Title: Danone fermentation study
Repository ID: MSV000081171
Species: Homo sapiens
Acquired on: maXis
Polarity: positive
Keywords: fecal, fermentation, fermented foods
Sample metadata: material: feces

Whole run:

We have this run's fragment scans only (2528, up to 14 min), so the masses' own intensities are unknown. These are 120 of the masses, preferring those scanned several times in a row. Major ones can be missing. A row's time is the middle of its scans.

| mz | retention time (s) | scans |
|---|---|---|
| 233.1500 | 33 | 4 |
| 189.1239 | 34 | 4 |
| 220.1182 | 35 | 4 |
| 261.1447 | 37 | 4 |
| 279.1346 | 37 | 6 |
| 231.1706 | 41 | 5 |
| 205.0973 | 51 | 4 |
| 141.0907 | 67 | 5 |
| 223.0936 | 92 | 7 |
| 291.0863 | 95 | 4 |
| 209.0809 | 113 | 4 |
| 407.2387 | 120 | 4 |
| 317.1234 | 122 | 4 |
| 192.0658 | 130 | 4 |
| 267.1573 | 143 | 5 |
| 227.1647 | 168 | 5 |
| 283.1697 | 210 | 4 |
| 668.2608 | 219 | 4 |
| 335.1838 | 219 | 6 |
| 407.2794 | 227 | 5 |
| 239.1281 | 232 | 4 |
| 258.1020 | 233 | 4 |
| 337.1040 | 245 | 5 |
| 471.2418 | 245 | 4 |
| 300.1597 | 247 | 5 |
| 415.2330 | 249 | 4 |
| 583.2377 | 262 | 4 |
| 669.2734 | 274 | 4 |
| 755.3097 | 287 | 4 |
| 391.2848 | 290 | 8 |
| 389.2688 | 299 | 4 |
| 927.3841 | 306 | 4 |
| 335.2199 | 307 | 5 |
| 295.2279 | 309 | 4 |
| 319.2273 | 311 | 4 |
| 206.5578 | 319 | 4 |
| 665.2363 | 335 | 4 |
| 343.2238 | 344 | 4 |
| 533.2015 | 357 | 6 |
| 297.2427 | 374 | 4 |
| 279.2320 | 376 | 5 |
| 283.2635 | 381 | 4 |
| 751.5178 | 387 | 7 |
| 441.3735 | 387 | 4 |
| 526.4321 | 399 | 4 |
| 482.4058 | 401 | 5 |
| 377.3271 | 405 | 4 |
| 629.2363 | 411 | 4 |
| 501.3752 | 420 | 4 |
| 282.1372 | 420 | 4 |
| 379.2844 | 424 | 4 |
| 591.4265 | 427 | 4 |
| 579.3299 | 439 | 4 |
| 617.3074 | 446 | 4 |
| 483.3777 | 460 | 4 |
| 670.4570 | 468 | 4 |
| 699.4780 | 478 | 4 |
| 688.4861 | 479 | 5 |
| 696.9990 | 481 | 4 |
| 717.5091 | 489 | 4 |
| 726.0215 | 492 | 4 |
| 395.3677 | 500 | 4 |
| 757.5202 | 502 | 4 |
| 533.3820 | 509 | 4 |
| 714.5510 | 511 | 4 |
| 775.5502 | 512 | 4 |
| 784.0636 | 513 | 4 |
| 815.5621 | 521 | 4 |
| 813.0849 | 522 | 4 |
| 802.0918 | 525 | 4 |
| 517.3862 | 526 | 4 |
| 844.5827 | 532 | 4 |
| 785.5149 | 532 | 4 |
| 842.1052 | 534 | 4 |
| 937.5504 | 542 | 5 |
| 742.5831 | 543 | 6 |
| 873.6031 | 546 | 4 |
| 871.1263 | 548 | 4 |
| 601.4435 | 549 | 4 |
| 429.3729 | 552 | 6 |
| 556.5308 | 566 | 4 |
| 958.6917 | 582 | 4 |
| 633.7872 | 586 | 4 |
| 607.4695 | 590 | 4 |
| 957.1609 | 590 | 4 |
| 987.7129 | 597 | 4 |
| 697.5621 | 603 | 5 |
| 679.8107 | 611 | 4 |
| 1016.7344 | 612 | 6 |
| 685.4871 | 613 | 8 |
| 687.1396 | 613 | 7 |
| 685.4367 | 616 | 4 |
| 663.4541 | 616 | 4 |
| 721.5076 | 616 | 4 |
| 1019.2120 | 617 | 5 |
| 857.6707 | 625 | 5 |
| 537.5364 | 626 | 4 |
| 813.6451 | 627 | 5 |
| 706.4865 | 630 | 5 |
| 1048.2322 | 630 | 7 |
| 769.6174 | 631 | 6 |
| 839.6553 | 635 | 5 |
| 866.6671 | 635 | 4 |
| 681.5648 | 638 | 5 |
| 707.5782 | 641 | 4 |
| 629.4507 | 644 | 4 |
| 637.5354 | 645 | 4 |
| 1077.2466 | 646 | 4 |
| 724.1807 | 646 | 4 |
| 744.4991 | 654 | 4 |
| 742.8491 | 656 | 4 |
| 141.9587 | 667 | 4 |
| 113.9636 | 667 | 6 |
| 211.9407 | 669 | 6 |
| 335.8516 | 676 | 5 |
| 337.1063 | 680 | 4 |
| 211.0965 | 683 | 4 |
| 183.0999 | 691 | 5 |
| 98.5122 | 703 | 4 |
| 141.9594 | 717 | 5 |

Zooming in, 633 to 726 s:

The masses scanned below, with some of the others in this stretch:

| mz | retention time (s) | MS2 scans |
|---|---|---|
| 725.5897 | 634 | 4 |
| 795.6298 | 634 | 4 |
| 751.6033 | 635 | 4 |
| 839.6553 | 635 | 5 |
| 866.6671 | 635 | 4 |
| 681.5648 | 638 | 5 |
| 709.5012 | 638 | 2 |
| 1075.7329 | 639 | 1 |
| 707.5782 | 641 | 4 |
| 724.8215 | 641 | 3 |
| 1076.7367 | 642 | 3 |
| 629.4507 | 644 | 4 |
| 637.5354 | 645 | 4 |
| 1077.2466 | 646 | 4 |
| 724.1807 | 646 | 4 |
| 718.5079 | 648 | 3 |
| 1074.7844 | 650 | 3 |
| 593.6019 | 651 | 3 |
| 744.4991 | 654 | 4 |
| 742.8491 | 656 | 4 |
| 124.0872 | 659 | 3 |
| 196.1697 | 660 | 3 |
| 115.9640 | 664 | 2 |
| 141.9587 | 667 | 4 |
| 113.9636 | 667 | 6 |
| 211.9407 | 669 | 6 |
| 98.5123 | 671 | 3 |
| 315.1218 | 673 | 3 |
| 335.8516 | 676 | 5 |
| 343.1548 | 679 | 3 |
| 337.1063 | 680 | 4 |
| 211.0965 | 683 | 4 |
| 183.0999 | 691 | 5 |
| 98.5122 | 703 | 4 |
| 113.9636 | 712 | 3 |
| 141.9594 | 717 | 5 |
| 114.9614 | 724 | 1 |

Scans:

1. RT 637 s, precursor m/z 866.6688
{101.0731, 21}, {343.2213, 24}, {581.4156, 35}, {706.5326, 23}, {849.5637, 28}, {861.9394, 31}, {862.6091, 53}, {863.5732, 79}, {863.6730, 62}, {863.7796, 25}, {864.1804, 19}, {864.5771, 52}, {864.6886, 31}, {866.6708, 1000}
Tentative composition C48H93NNaO10+. Another ion of the same compound would help confirm this.

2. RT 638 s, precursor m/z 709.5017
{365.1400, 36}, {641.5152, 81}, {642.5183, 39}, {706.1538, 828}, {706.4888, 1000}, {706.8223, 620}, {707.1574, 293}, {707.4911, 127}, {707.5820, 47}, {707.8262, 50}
Tentative composition C42H70NaO7+. Another ion of the same compound would help confirm this. Much of the strong signal is not assigned to this ion.

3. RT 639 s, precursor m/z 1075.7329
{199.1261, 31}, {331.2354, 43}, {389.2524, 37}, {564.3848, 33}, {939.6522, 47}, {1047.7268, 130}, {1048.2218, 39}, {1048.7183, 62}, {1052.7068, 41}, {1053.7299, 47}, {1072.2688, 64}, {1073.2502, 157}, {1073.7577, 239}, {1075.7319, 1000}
Precursor loses HCN to 1048.7183. No formula scored well. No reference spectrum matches.

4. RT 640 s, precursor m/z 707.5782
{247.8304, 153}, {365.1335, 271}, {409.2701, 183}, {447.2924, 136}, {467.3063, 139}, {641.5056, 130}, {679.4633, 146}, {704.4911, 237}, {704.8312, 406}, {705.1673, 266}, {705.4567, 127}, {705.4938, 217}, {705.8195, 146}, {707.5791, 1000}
No formula scored well. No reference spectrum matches.

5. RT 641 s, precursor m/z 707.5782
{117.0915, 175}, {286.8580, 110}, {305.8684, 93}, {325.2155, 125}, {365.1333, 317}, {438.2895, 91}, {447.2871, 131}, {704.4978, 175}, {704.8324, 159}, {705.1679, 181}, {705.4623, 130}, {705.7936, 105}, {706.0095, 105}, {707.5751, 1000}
Fragments with one fitting formula: 117.0915 C6H13O2+. No formula scored well. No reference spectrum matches.

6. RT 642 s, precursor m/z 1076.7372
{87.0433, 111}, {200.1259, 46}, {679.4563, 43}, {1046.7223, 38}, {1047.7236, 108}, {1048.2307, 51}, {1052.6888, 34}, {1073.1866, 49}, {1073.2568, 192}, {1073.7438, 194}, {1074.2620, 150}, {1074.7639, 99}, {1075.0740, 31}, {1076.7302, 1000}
Precursor loses CH2O to 1046.7223. Fragments with one fitting formula: 87.0433 C4H7O2+. No formula scored well. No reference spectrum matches.

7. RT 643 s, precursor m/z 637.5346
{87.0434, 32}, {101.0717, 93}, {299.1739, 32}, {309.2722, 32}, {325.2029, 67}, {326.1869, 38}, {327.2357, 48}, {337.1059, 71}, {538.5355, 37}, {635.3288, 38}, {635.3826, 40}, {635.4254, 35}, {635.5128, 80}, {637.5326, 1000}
Fragments with one fitting formula: 101.0717 C4H9N2O+, 87.0434 C4H7O2+. No formula scored well. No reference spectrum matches.

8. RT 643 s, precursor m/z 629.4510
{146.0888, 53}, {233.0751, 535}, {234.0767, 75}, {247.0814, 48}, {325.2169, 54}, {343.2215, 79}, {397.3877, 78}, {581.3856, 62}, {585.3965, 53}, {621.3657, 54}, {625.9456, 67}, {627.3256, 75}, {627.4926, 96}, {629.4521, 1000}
Tentative composition C37H61N2O6+. This scan alone may not settle the call.

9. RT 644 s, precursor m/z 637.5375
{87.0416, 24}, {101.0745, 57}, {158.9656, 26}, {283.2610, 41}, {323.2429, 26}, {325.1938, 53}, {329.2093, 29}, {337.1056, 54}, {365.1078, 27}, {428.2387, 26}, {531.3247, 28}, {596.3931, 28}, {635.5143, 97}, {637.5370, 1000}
Likely inorganic or metal-containing ion. This scan alone may not settle the call.

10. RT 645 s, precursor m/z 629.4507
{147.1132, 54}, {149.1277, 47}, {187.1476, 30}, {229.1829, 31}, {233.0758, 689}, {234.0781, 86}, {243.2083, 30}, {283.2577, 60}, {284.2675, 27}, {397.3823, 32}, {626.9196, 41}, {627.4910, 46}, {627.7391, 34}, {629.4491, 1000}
Tentative composition C37H61N2O6+. This scan alone may not settle the call.
Peak formulas, by exact mass:
  629.4491 C37H61N2O6+ precursor
  397.3823 C29H49+
  233.0758 C8H13N2O6+
  187.1476 C14H19+
  149.1277 C6H17N2O2+
  147.1132 C6H15N2O2+

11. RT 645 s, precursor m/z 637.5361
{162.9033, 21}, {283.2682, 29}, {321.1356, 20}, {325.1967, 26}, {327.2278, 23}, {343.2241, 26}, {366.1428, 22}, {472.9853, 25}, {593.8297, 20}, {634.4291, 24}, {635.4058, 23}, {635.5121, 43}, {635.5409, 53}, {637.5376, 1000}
Likely inorganic or metal-containing ion. This scan alone may not settle the call.

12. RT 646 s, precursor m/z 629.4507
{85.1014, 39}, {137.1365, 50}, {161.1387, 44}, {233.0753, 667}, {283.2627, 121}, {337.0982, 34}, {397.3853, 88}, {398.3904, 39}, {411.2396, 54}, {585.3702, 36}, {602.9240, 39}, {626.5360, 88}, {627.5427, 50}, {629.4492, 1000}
Tentative composition C37H61N2O6+. This scan alone may not settle the call.

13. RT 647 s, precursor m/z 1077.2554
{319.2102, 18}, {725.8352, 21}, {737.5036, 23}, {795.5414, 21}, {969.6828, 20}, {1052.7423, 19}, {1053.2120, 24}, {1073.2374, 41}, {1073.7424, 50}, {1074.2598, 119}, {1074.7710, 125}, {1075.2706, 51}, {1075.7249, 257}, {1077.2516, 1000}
No formula scored well. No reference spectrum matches.

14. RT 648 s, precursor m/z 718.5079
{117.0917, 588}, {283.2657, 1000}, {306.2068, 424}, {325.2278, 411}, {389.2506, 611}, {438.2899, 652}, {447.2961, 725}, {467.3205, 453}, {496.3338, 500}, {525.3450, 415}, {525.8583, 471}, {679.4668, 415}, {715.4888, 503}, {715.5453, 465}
Fragments with one fitting formula: 117.0917 C6H13O2+. No formula scored well. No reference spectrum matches.

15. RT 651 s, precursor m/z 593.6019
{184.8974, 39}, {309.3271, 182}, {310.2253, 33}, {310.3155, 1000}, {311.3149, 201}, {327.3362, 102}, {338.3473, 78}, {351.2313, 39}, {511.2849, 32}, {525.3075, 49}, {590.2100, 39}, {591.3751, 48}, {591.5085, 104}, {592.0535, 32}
Tentative composition C38H77N2O2+. This scan alone may not settle the call. Much of the strong signal is not assigned to this ion.

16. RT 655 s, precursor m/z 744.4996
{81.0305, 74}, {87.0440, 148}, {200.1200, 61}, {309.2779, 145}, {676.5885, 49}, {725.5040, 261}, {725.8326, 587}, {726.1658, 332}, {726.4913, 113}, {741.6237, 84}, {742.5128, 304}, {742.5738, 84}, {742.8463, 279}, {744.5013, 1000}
Precursor loses H2O to 726.4913. Fragments with one fitting formula: 87.0440 C4H7O2+. No formula scored well. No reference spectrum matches.

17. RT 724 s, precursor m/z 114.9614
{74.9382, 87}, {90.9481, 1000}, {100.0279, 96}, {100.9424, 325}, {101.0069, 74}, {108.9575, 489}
Likely inorganic or metal-containing ion.

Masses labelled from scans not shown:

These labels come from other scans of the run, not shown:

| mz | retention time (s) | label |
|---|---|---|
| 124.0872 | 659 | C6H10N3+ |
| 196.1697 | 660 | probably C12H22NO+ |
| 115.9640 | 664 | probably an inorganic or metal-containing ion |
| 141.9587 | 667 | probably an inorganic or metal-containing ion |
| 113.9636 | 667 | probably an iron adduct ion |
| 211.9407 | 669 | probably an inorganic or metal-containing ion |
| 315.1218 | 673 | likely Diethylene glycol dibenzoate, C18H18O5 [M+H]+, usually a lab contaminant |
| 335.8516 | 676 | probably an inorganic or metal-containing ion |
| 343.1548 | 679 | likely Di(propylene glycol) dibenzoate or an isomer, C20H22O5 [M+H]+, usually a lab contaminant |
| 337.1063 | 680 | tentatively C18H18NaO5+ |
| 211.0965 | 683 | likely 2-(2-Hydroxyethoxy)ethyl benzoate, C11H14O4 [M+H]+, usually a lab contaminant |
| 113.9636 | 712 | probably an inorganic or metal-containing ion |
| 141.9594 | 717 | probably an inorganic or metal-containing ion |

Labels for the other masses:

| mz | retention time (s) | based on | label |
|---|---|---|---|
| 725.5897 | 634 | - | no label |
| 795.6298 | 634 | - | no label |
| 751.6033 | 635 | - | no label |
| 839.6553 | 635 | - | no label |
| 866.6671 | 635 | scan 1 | tentatively C48H93NNaO10+ |
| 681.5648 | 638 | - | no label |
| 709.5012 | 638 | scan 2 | tentatively C42H70NaO7+ (the spectrum may be mixed) |
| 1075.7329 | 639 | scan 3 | no label |
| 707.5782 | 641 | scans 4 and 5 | no label |
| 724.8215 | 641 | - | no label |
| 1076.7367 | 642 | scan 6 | no label |
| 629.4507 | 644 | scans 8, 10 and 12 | tentatively C37H61N2O6+ |
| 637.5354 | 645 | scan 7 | no label |
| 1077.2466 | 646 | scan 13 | no label |
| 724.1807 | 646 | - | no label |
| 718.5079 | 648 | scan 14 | no label |
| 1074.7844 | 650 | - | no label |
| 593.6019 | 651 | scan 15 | tentatively C38H77N2O2+ (the spectrum may be mixed) |
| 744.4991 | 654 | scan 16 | no label |
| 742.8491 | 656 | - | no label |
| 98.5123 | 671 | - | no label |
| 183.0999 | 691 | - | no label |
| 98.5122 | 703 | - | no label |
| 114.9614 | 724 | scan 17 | probably an inorganic or metal-containing ion |